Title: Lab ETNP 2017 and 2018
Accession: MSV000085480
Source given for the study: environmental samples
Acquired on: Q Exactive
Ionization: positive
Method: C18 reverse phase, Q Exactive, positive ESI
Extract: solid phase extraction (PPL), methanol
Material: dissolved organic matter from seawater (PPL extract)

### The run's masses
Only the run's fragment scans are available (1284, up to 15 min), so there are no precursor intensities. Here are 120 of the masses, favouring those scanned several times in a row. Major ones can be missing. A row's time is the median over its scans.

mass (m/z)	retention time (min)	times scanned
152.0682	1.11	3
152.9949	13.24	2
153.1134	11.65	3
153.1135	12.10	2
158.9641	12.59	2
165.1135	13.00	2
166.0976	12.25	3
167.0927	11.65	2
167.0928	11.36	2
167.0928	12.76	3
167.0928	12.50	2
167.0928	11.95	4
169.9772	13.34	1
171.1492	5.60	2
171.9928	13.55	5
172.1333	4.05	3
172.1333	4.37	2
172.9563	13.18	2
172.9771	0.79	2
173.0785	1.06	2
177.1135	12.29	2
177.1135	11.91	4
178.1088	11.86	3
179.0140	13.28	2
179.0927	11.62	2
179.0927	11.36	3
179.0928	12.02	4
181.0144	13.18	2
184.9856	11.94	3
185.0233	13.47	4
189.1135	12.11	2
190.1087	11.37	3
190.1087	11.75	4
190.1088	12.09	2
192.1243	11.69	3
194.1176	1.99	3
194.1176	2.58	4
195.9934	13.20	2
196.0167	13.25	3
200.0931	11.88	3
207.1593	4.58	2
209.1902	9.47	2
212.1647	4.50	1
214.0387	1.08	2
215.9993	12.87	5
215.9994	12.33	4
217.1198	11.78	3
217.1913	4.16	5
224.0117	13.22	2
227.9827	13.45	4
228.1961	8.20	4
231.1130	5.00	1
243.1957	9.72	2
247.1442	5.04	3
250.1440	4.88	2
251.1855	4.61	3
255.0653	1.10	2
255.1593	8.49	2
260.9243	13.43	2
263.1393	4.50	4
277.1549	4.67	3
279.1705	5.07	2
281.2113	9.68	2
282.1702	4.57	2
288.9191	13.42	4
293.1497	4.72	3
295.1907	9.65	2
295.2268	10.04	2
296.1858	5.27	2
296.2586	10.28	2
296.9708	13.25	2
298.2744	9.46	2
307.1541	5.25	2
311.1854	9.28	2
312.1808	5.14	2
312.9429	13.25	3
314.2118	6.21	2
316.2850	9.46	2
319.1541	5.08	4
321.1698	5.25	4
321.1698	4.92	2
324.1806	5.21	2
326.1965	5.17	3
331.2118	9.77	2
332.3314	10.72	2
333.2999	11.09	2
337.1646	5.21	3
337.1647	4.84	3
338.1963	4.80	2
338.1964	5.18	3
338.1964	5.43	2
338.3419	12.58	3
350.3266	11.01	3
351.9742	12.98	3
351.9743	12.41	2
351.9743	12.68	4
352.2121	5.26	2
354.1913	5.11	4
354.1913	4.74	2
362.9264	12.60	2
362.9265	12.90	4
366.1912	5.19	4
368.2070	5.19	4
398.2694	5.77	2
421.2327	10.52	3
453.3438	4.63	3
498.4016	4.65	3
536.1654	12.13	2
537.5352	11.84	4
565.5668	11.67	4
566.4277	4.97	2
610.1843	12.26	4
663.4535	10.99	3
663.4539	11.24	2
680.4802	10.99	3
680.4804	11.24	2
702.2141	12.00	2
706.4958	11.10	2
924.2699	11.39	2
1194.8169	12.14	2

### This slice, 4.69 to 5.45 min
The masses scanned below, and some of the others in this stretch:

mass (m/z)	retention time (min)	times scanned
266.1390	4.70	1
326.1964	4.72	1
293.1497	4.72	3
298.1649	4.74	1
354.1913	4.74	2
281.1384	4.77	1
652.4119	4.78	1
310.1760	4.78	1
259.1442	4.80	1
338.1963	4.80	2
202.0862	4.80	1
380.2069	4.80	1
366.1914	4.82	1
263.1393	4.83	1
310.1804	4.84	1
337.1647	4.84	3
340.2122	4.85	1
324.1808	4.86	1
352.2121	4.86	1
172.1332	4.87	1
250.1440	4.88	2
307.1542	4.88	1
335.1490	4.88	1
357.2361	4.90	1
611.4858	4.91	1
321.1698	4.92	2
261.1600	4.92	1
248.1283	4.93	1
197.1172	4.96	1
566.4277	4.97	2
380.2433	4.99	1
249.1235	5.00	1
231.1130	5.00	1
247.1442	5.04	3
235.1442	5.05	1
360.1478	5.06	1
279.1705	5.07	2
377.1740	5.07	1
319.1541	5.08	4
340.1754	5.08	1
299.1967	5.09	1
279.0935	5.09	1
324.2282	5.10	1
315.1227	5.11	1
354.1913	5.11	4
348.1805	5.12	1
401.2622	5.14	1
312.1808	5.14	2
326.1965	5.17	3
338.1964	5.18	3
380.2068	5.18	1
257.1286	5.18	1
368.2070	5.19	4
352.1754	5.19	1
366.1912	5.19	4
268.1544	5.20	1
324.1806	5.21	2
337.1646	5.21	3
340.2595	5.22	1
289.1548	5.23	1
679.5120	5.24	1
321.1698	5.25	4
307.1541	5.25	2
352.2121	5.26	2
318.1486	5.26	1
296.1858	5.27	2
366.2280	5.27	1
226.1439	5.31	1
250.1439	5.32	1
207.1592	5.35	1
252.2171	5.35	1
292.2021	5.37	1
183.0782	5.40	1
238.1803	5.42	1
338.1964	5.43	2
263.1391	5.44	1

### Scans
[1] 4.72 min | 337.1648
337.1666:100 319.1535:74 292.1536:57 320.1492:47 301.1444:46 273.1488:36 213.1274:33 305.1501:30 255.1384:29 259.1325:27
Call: Ion C18H25O6+, likely [M+H]+ of C18H24O6; structure open. Estimated probability 0.91.
Peak formulas, by exact mass:
  337.1666: C18H25O6+ precursor
  319.1535: C18H23O5+ (loss of H2O)
  301.1444: C18H21O4+ (loss of 2 H2O)
  273.1488: C17H21O3+ (loss of CH2O2 + H2O)
  259.1325: C16H19O3+ (loss of C2H6O3)
  255.1384: C17H19O2+
  213.1274: C15H17O+ (loss of C3H8O5)

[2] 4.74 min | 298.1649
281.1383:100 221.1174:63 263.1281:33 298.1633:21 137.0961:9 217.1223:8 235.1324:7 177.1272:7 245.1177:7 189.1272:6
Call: Composition C15H24NO5+; not identified further. Estimated probability 1.00.
Peak formulas, by exact mass:
  298.1633: C15H24NO5+ precursor
  281.1383: C15H21O5+ (loss of NH3)
  263.1281: C15H19O4+ (loss of H2O + NH3)
  245.1177: C15H17O3+ (loss of 2 H2O + NH3)
  235.1324: C14H19O3+ (loss of CH5NO2)
  221.1174: C13H17O3+ (loss of C2H7NO2)
  217.1223: C14H17O2+
  189.1272: C13H17O+ (loss of C2H7NO4)
  177.1272: C12H17O+ (loss of C3H7NO4)
  137.0961: C9H13O+ (loss of C6H11NO4)

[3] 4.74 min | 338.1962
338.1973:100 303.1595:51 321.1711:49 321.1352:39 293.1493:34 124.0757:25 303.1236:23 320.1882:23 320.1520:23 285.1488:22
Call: Composition C18H28NO5+; not identified further. Estimated probability 0.97.
Peak formulas, by exact mass:
  338.1973: C18H28NO5+ precursor
  321.1711: C18H25O5+ (loss of NH3)
  303.1595: C18H23O4+ (loss of H2O + NH3)
  285.1488: C18H21O3+ (loss of 2 H2O + NH3)
  124.0757: C7H10NO+

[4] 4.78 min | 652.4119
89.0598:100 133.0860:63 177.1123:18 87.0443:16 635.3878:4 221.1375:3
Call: Level 3: C28H58O15 | [M+NH4]+ | HO-PEG14-OH or isomer | OCCOCCOCCOCCOCCOCCOCCOCCOCCOCCOCCOCCOCCOCCO.
Peak formulas, by exact mass:
  635.3878: C28H59O15+ (loss of NH3)
  177.1123: C8H17O4+
  133.0860: C6H13O3+
  89.0598: C4H9O2+
  87.0443: C4H7O2+

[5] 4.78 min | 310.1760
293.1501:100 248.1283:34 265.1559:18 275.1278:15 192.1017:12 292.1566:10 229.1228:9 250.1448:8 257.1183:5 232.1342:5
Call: Best ion formula, uncertain: C15H24N3O4+. Estimated probability 0.71.
Peak formulas, by exact mass:
  293.1501: C15H21N2O4+ (loss of NH3)
  265.1559: C14H21N2O3+ (loss of CH3NO)
  250.1448: C14H20NO3+ (loss of CH4N2O)
  248.1283: C14H18NO3+ (loss of CH6N2O)
  232.1342: C14H18NO2+ (loss of CH6N2O2)
  192.1017: C11H14NO2+ (loss of C4H10N2O2)

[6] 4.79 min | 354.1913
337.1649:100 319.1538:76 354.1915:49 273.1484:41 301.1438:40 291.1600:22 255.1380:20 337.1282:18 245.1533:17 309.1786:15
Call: Composition C18H28NO6+; not identified further. Estimated probability 1.00.
Peak formulas, by exact mass:
  354.1915: C18H28NO6+ precursor
  337.1649: C18H25O6+ (loss of NH3)
  319.1538: C18H23O5+ (loss of H2O + NH3)
  301.1438: C18H21O4+ (loss of 2 H2O + NH3)
  291.1600: C17H23O4+ (loss of CH5NO2)
  273.1484: C17H21O3+
  255.1380: C17H19O2+
  245.1533: C16H21O2+ (loss of C2H7NO4)

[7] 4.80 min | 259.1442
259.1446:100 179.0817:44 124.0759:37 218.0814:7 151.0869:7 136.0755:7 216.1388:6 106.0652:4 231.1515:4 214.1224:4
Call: Composition C15H19N2O2+; not identified further. Estimated probability 0.99.
Peak formulas, by exact mass:
  259.1446: C15H19N2O2+ precursor
  216.1388: C14H18NO+ (loss of HNCO)
  214.1224: C14H16NO+ (loss of CH3NO)
  179.0817: C9H11N2O2+ (loss of C6H8)
  151.0869: C8H11N2O+ (loss of C7H8O)
  136.0755: C8H10NO+ (loss of C7H9NO)
  124.0759: C7H10NO+ (loss of C8H9NO)
  106.0652: C7H8N+ (loss of C8H11NO2)

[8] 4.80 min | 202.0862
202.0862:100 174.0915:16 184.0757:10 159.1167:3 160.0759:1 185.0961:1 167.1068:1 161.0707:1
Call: Level 4: C12H11NO2 | [M+H]+.
Peak formulas, by exact mass:
  202.0862: C12H12NO2+ precursor
  184.0757: C12H10NO+ (loss of H2O)
  174.0915: C11H12NO+ (loss of CO)
  160.0759: C10H10NO+ (loss of C2H2O)

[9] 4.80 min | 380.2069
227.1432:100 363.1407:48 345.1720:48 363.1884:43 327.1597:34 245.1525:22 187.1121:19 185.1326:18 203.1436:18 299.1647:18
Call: Ion C20H30NO6+, likely [M+NH4]+ of C20H26O6; structure open. Estimated probability 0.98.
Peak formulas, by exact mass:
  327.1597: C20H23O4+ (loss of 2 H2O + NH3)
  299.1647: C19H23O3+
  227.1432: C16H19O+ (loss of C4H11NO5)
  203.1436: C14H19O+ (loss of C6H11NO5)
  187.1121: C13H15O+ (loss of C7H15NO5)
  185.1326: C14H17+ (loss of C6H13NO6)

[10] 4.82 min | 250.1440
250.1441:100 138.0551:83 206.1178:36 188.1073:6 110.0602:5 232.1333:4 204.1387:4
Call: Composition C14H20NO3+; not identified further. Estimated probability 0.99.
Peak formulas, by exact mass:
  250.1441: C14H20NO3+ precursor
  232.1333: C14H18NO2+ (loss of H2O)
  206.1178: C12H16NO2+ (loss of C2H4O)
  204.1387: C13H18NO+ (loss of CH2O2)
  188.1073: C12H14NO+ (loss of C2H6O2)
  138.0551: C7H8NO2+ (loss of C7H12O)
  110.0602: C6H8NO+ (loss of C8H12O2)

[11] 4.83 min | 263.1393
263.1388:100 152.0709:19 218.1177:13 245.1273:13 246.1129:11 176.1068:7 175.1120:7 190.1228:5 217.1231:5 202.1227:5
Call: Composition C14H19N2O3+; not identified further. Estimated probability 0.96.
Peak formulas, by exact mass:
  263.1388: C14H19N2O3+ precursor
  246.1129: C14H16NO3+ (loss of NH3)
  218.1177: C13H16NO2+ (loss of CH3NO)
  202.1227: C13H16NO+ (loss of CH3NO2)
  190.1228: C12H16NO+ (loss of C2H3NO2)
  176.1068: C11H14NO+ (loss of C3H5NO2)
  175.1120: C12H15O+ (loss of C2H4N2O2)
  152.0709: C8H10NO2+ (loss of C6H9NO)

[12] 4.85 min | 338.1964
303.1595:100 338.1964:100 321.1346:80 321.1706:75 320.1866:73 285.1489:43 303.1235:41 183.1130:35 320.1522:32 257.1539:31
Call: Composition C18H28NO5+; not identified further. Estimated probability 0.97.
Peak formulas, by exact mass:
  338.1964: C18H28NO5+ precursor
  321.1706: C18H25O5+ (loss of NH3)
  320.1866: C18H26NO4+ (loss of H2O)
  303.1595: C18H23O4+ (loss of H2O + NH3)
  285.1489: C18H21O3+ (loss of 2 H2O + NH3)
  257.1539: C17H21O2+

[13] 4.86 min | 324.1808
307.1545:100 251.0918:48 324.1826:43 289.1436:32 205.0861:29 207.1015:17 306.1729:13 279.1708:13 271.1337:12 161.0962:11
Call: Composition C17H26NO5+; not identified further. Estimated probability 1.00.
Peak formulas, by exact mass:
  324.1826: C17H26NO5+ precursor
  307.1545: C17H23O5+ (loss of NH3)
  289.1436: C17H21O4+ (loss of H2O + NH3)
  271.1337: C17H19O3+ (loss of 2 H2O + NH3)
  251.0918: C13H15O5+ (loss of C4H11N)
  207.1015: C12H15O3+ (loss of C5H11NO2)
  205.0861: C12H13O3+ (loss of C5H13NO2)
  161.0962: C11H13O+ (loss of C6H13NO4)

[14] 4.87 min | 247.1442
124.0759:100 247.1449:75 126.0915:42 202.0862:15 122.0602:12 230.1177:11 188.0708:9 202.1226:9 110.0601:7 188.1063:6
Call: Composition C14H19N2O2+; not identified further. Estimated probability 0.98.
Peak formulas, by exact mass:
  247.1449: C14H19N2O2+ precursor
  230.1177: C14H16NO2+ (loss of NH3)
  202.1226: C13H16NO+ (loss of CH3NO)
  202.0862: C12H12NO2+ (loss of C2H7N)
  188.1063: C12H14NO+ (loss of C2H5NO)
  188.0708: C11H10NO2+ (loss of C3H9N)
  126.0915: C7H12NO+ (loss of C7H7NO)
  124.0759: C7H10NO+ (loss of C7H9NO)
  122.0602: C7H8NO+ (loss of C7H11NO)
  110.0601: C6H8NO+ (loss of C8H11NO)

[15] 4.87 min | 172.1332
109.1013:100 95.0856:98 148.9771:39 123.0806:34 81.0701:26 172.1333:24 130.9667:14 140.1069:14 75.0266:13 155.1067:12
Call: Composition C9H18NO2+; not identified further. Estimated probability 0.97.
Peak formulas, by exact mass:
  172.1333: C9H18NO2+ precursor
  155.1067: C9H15O2+ (loss of NH3)
  140.1069: C8H14NO+ (loss of CH4O)
  123.0806: C8H11O+
  109.1013: C8H13+ (loss of CH5NO2)
  95.0856: C7H11+ (loss of C2H7NO2)
  81.0701: C6H9+ (loss of C3H9NO2)

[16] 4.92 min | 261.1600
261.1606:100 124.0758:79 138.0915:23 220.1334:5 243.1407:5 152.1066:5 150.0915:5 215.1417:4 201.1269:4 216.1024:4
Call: Composition C15H21N2O2+; not identified further. Estimated probability 0.99.
Peak formulas, by exact mass:
  261.1606: C15H21N2O2+ precursor
  220.1334: C13H18NO2+ (loss of C2H3N)
  216.1024: C13H14NO2+ (loss of C2H7N)
  201.1269: C14H17O+ (loss of CH4N2O)
  152.1066: C9H14NO+ (loss of C6H7NO)
  150.0915: C9H12NO+ (loss of C6H9NO)
  138.0915: C8H12NO+ (loss of C7H9NO)
  124.0758: C7H10NO+ (loss of C8H11NO)

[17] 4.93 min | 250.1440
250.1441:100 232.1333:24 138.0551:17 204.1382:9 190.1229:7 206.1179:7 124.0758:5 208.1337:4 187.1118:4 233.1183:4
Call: Composition C14H20NO3+; not identified further. Estimated probability 0.99.
Peak formulas, by exact mass:
  250.1441: C14H20NO3+ precursor
  233.1183: C14H17O3+ (loss of NH3)
  232.1333: C14H18NO2+ (loss of H2O)
  208.1337: C12H18NO2+ (loss of C2H2O)
  206.1179: C12H16NO2+ (loss of C2H4O)
  204.1382: C13H18NO+ (loss of CH2O2)
  190.1229: C12H16NO+ (loss of C2H4O2)
  187.1118: C13H15O+ (loss of CH5NO2)
  138.0551: C7H8NO2+ (loss of C7H12O)
  124.0758: C7H10NO+ (loss of C7H10O2)

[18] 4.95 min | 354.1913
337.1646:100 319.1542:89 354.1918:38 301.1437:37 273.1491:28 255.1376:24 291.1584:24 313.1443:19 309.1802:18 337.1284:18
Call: Ion C18H28NO6+, likely [M+NH4]+ of C18H24O6; structure open. Estimated probability 0.97.
Peak formulas, by exact mass:
  354.1918: C18H28NO6+ precursor
  337.1646: C18H25O6+ (loss of NH3)
  319.1542: C18H23O5+ (loss of H2O + NH3)
  301.1437: C18H21O4+ (loss of 2 H2O + NH3)
  291.1584: C17H23O4+ (loss of CH5NO2)
  273.1491: C17H21O3+
  255.1376: C17H19O2+

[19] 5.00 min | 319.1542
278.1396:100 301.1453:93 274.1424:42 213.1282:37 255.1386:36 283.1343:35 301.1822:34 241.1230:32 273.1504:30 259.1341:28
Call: Elutes with scan 18, and the two masses fit one molecule, C18H24O6, as [M+NH4]+ there and [M+H-H2O]+ here. Going by this scan only: Mass differences fit 2 H2O to 283.1343, C2H4O2 to 259.1341, CH2O2 + H2O to 255.1386. No confident formula. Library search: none.

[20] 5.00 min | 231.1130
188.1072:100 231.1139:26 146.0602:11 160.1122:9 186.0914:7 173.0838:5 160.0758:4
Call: Ion C13H15N2O2+, likely [M+H]+ of C13H14N2O2; structure open. Estimated probability 0.75.
Peak formulas, by exact mass:
  231.1139: C13H15N2O2+ precursor
  188.1072: C12H14NO+ (loss of HNCO)
  186.0914: C12H12NO+ (loss of CH3NO)
  160.1122: C11H14N+ (loss of C2HNO2)
  146.0602: C9H8NO+ (loss of C4H7NO)

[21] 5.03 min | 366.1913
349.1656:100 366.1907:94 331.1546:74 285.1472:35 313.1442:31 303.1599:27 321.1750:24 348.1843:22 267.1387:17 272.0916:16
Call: Ion C19H28NO6+, likely [M+NH4]+ of C19H24O6; structure open. Estimated probability 0.93.
Peak formulas, by exact mass:
  366.1907: C19H28NO6+ precursor
  349.1656: C19H25O6+ (loss of NH3)
  331.1546: C19H23O5+ (loss of H2O + NH3)
  313.1442: C19H21O4+ (loss of 2 H2O + NH3)
  303.1599: C18H23O4+ (loss of CH5NO2)
  267.1387: C18H19O2+

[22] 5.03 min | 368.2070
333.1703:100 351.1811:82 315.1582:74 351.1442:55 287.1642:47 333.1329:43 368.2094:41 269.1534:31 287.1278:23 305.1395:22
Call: Ion C19H30NO6+, likely [M+NH4]+ of C19H26O6; structure open. Estimated probability 0.92.
Peak formulas, by exact mass:
  368.2094: C19H30NO6+ precursor
  351.1811: C19H27O6+ (loss of NH3)
  333.1703: C19H25O5+ (loss of H2O + NH3)
  315.1582: C19H23O4+ (loss of 2 H2O + NH3)
  305.1395: C17H21O5+
  287.1642: C18H23O3+
  287.1278: C17H19O4+
  269.1534: C18H21O2+

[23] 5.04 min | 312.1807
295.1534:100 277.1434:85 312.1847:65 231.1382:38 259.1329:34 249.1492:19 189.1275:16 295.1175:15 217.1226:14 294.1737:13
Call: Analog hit: Ambrosic acid | C=C(C(=O)O)C1CC2(C)C(=O)CCC23OC1CC3C | [M+NH4]+ | delta +30.0106 | +CH2O. So [M+NH4]+ of C16H22O5. The link is tentative.
Peak formulas, by exact mass:
  295.1534: C16H23O5+ (loss of NH3)
  277.1434: C16H21O4+ (loss of H2O + NH3)
  259.1329: C16H19O3+ (loss of 2 H2O + NH3)
  249.1492: C15H21O3+ (loss of CH5NO2)
  231.1382: C15H19O2+
  217.1226: C14H17O2+
  189.1275: C13H17O+ (loss of C3H9NO4)

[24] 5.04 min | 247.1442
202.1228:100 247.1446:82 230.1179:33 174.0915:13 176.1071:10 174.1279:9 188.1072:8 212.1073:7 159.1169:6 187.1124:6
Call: Composition C14H19N2O2+; not identified further. Estimated probability 1.00.
Peak formulas, by exact mass:
  247.1446: C14H19N2O2+ precursor
  230.1179: C14H16NO2+ (loss of NH3)
  212.1073: C14H14NO+ (loss of H2O + NH3)
  202.1228: C13H16NO+ (loss of CH3NO)
  188.1072: C12H14NO+ (loss of C2H5NO)
  187.1124: C13H15O+ (loss of CH4N2O)
  176.1071: C11H14NO+ (loss of C3H5NO)
  174.1279: C12H16N+ (loss of C2H3NO2)
  174.0915: C11H12NO+ (loss of C3H7NO)
  159.1169: C12H15+ (loss of C2H4N2O2)

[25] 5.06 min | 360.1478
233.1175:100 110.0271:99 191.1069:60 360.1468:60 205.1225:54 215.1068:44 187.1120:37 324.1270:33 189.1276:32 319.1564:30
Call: Best ion formula, uncertain: C16H26NO6S+. Estimated probability 0.79.
Peak formulas, by exact mass:
  360.1468: C16H26NO6S+ precursor
  324.1270: C16H22NO4S+ (loss of 2 H2O)
  233.1175: C14H17O3+
  215.1068: C14H15O2+
  205.1225: C13H17O2+ (loss of C3H9NO4S)
  191.1069: C12H15O2+ (loss of C4H11NO4S)
  189.1276: C13H17O+ (loss of C3H9NO5S)
  187.1120: C13H15O+
  110.0271: C2H8NO2S+

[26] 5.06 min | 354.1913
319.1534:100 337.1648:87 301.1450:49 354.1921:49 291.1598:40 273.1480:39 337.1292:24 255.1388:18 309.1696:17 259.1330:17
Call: Composition C18H28NO6+; not identified further. Estimated probability 1.00.
Peak formulas, by exact mass:
  354.1921: C18H28NO6+ precursor
  337.1648: C18H25O6+ (loss of NH3)
  319.1534: C18H23O5+ (loss of H2O + NH3)
  309.1696: C17H25O5+ (loss of CH3NO)
  301.1450: C18H21O4+ (loss of 2 H2O + NH3)
  291.1598: C17H23O4+ (loss of CH5NO2)
  273.1480: C17H21O3+
  259.1330: C16H19O3+
  255.1388: C17H19O2+

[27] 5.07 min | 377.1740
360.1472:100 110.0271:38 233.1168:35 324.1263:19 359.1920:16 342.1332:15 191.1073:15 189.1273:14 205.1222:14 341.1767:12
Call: Best ion formula, uncertain: C16H29N2O6S+. Another ion of the same compound would help confirm this. Estimated probability 0.70.
Peak formulas, by exact mass:
  360.1472: C16H26NO6S+ (loss of NH3)
  324.1263: C16H22NO4S+ (loss of 2 H2O + NH3)
  233.1168: C14H17O3+
  205.1222: C13H17O2+
  191.1073: C12H15O2+
  189.1273: C13H17O+
  110.0271: C2H8NO2S+

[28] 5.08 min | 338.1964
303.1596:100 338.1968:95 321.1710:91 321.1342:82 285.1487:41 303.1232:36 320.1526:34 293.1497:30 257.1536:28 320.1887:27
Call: Ion C18H28NO5+, likely [M+NH4]+ of C18H24O5; structure open. Estimated probability 0.94.
Peak formulas, by exact mass:
  338.1968: C18H28NO5+ precursor
  321.1710: C18H25O5+ (loss of NH3)
  303.1596: C18H23O4+ (loss of H2O + NH3)
  285.1487: C18H21O3+ (loss of 2 H2O + NH3)
  257.1536: C17H21O2+

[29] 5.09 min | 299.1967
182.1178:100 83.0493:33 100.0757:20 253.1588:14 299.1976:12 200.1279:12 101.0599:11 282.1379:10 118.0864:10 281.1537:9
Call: Best ion formula, uncertain: C15H27N2O4+. Estimated probability 0.57.
Peak formulas, by exact mass:
  299.1976: C15H27N2O4+ precursor
  200.1279: C10H18NO3+ (loss of C5H9NO)
  182.1178: C10H16NO2+ (loss of C5H11NO2)
  118.0864: C5H12NO2+ (loss of C10H15NO2)
  101.0599: C5H9O2+ (loss of C10H18N2O2)
  100.0757: C5H10NO+ (loss of C10H17NO3)
  83.0493: C5H7O+

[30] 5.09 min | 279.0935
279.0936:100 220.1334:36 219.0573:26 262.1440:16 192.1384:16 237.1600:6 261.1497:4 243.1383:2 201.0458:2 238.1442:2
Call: Best ion formula, uncertain: C18H16OP+. A better scan would help confirm this.

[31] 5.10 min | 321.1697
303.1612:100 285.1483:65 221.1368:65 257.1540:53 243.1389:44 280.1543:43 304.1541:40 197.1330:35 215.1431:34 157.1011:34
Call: Comes out with scan 28, and the two masses fit one molecule, C18H24O5, as [M+NH4]+ there and [M+H]+ here. Without that clue: Mass differences fit 2 H2O to 285.1483, CH2O2 + H2O to 257.1540. Low-mass fragments fit 157.1011 C12H13+. No confident formula. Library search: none.

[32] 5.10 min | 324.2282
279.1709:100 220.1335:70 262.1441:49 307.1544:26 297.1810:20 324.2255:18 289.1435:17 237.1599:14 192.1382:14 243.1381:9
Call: Composition C17H30N3O3+; not identified further. A better scan would help confirm this. Estimated probability 0.94.
Peak formulas, by exact mass:
  324.2255: C17H30N3O3+ precursor
  279.1709: C15H23N2O3+ (loss of C2H7N)
  237.1599: C13H21N2O2+ (loss of C4H9NO)
  220.1335: C13H18NO2+ (loss of C4H12N2O)
  192.1382: C12H18NO+ (loss of C5H12N2O2)

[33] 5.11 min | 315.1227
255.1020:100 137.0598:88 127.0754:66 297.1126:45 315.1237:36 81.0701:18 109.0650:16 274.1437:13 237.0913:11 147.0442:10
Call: Composition C18H19O5+; not identified further. Estimated probability 0.98.
Peak formulas, by exact mass:
  315.1237: C18H19O5+ precursor
  297.1126: C18H17O4+ (loss of H2O)
  255.1020: C16H15O3+ (loss of C2H4O2)
  237.0913: C16H13O2+ (loss of C2H6O3)
  147.0442: C9H7O2+ (loss of C9H12O3)
  137.0598: C8H9O2+ (loss of C10H10O3)
  127.0754: C7H11O2+ (loss of C11H8O3)
  109.0650: C7H9O+
  81.0701: C6H9+

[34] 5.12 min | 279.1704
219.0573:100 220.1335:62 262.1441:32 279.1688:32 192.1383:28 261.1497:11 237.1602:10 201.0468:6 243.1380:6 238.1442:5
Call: Composition C15H23N2O3+; not identified further. Estimated probability 0.98.
Peak formulas, by exact mass:
  279.1688: C15H23N2O3+ precursor
  262.1441: C15H20NO3+ (loss of NH3)
  238.1442: C13H20NO3+ (loss of C2H3N)
  237.1602: C13H21N2O2+ (loss of C2H2O)
  220.1335: C13H18NO2+ (loss of C2H5NO)
  192.1383: C12H18NO+ (loss of C3H5NO2)

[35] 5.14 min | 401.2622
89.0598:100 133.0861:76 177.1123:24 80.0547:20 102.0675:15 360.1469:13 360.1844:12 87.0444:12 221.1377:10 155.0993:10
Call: Low-mass fragments fit 133.0861 C6H13O3+, 89.0598 C4H9O2+, 87.0444 C4H7O2+. No confident formula. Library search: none.

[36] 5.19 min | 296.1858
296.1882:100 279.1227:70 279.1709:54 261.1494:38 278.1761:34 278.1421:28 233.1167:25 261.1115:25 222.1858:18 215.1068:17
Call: Composition C16H26NO4+; not identified further. Estimated probability 0.93.
Peak formulas, by exact mass:
  296.1882: C16H26NO4+ precursor
  278.1761: C16H24NO3+ (loss of H2O)
  261.1494: C16H21O3+ (loss of H2O + NH3)
  233.1167: C14H17O3+
  222.1858: C14H24NO+ (loss of C2H2O3)
  215.1068: C14H15O2+

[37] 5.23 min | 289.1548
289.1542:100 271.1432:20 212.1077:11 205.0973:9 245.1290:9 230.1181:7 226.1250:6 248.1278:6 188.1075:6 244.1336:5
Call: Composition C16H21N2O3+; not identified further. Estimated probability 0.99.
Peak formulas, by exact mass:
  289.1542: C16H21N2O3+ precursor
  248.1278: C14H18NO3+ (loss of C2H3N)
  245.1290: C14H17N2O2+ (loss of C2H4O)
  244.1336: C15H18NO2+ (loss of CH3NO)
  230.1181: C14H16NO2+ (loss of C2H5NO)
  212.1077: C14H14NO+ (loss of C2H7NO2)
  205.0973: C11H13N2O2+ (loss of C5H8O)
  188.1075: C12H14NO+ (loss of C4H7NO2)

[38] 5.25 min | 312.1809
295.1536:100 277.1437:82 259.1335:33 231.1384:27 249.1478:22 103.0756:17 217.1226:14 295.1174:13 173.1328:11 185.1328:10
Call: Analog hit: Ambrosic acid | C=C(C(=O)O)C1CC2(C)C(=O)CCC23OC1CC3C | [M+NH4]+ | delta +30.0106 | +CH2O. So [M+NH4]+ of C16H22O5. The scaffold is a hypothesis.
Peak formulas, by exact mass:
  295.1536: C16H23O5+ (loss of NH3)
  277.1437: C16H21O4+ (loss of H2O + NH3)
  259.1335: C16H19O3+ (loss of 2 H2O + NH3)
  249.1478: C15H21O3+ (loss of CH5NO2)
  231.1384: C15H19O2+
  217.1226: C14H17O2+
  185.1328: C14H17+
  173.1328: C13H17+ (loss of C3H9NO5)

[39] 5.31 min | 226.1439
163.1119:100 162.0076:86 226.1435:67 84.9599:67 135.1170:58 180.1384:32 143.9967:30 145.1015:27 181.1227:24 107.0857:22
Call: Composition C12H20NO3+; not identified further. Estimated probability 1.00.
Peak formulas, by exact mass:
  226.1435: C12H20NO3+ precursor
  181.1227: C11H17O2+ (loss of CH3NO)
  180.1384: C11H18NO+ (loss of CH2O2)
  163.1119: C11H15O+ (loss of CH5NO2)
  145.1015: C11H13+
  135.1170: C10H15+ (loss of C2H5NO3)
  107.0857: C8H11+ (loss of C4H9NO3)

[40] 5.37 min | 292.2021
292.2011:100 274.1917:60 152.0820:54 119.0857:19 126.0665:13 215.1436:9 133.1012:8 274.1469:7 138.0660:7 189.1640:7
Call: Composition C16H26N3O2+; not identified further. Estimated probability 0.99.
Peak formulas, by exact mass:
  292.2011: C16H26N3O2+ precursor
  274.1917: C16H24N3O+ (loss of H2O)
  215.1436: C15H19O+ (loss of CH7N3O)
  189.1640: C14H21+ (loss of C2H5N3O2)
  152.0820: C7H10N3O+ (loss of C9H16O)
  138.0660: C6H8N3O+ (loss of C10H18O)
  133.1012: C10H13+ (loss of C6H13N3O2)
  126.0665: C5H8N3O+ (loss of C11H18O)
  119.0857: C9H11+ (loss of C7H15N3O2)

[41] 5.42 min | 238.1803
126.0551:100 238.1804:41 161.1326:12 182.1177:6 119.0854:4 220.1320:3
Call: Ion C14H24NO2+, likely [M+H]+ of C14H23NO2; structure open. Estimated probability 0.88.
Peak formulas, by exact mass:
  238.1804: C14H24NO2+ precursor
  182.1177: C10H16NO2+ (loss of C4H8)
  161.1326: C12H17+ (loss of C2H7NO2)
  126.0551: C6H8NO2+ (loss of C8H16)

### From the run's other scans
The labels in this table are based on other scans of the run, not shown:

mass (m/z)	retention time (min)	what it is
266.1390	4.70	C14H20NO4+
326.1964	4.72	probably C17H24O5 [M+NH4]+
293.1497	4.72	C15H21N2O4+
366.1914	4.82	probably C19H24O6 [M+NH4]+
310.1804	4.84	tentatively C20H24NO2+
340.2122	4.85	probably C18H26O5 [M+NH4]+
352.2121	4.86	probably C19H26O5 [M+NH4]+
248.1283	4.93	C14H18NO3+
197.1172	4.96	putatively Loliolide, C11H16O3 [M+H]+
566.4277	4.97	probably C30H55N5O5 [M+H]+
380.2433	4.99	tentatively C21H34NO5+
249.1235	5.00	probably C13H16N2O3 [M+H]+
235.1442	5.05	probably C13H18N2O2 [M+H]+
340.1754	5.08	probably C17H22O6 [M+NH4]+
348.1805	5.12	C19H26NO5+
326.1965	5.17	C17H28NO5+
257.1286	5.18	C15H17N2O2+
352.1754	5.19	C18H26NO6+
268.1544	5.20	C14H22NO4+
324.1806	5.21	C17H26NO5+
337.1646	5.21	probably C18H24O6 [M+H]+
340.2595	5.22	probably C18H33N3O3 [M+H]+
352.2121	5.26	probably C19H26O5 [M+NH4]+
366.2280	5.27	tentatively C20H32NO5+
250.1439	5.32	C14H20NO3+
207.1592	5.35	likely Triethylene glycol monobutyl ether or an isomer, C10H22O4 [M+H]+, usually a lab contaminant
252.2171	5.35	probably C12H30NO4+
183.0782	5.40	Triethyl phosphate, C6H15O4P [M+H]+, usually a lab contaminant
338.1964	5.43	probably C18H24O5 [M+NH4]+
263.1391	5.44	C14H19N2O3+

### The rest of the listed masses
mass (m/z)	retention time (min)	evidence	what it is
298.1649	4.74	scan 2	C15H24NO5+
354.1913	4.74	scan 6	C18H28NO6+
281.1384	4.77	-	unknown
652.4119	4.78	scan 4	tentatively HO-PEG14-OH or an isomer, C28H58O15 [M+NH4]+, usually a lab contaminant
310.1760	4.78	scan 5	tentatively C15H24N3O4+
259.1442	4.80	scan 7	C15H19N2O2+
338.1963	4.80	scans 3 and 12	C18H28NO5+
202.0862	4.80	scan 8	probably C12H11NO2 [M+H]+
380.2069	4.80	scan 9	probably C20H26O6 [M+NH4]+
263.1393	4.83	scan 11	C14H19N2O3+
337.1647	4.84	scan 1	probably C18H24O6 [M+H]+
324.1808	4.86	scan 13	C17H26NO5+
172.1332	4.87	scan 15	C9H18NO2+
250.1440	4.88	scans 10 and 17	C14H20NO3+
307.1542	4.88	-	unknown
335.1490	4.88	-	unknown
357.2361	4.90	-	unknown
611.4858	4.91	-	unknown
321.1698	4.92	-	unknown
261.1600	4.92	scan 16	C15H21N2O2+
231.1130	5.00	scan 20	probably C13H14N2O2 [M+H]+
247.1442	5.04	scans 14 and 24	C14H19N2O2+
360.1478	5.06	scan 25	tentatively C16H26NO6S+
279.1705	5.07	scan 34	C15H23N2O3+
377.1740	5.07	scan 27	tentatively C16H29N2O6S+
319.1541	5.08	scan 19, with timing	probably [M+H-H2O]+ of the molecule that gives 354.1913 (C18H24O6)
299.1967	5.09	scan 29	tentatively C15H27N2O4+
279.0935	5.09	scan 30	tentatively C18H16OP+
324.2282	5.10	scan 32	probably C17H30N3O3+
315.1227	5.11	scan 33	C18H19O5+
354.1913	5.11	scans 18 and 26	probably C18H24O6 [M+NH4]+
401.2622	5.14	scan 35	unknown
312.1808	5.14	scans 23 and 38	probably C16H22O5 [M+NH4]+
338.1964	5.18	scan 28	probably C18H24O5 [M+NH4]+
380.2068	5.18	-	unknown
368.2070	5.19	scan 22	probably C19H26O6 [M+NH4]+
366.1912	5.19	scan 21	probably C19H24O6 [M+NH4]+
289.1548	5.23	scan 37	C16H21N2O3+
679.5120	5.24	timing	probably [2M+H]+ of the molecule that gives 340.2595 (C18H33N3O3)
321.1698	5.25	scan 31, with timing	probably [M+H]+ of the molecule that gives 338.1964 (C18H24O5)
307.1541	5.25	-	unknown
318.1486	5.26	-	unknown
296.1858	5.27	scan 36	C16H26NO4+
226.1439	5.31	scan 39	C12H20NO3+
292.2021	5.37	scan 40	C16H26N3O2+
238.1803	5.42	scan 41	probably C14H23NO2 [M+H]+

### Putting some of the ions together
- At 5.11 min, 2 masses probably come from one molecule, C18H24O6: 354.1913 [M+NH4]+ and 319.1541 [M+H-H2O]+.
- At 5.18 min, 2 masses probably come from one molecule, C18H24O5: 338.1964 [M+NH4]+ and 321.1698 [M+H]+.
- At 5.22 min, 2 masses probably come from one molecule, C18H33N3O3: 340.2595 [M+H]+ and 679.5120 [2M+H]+.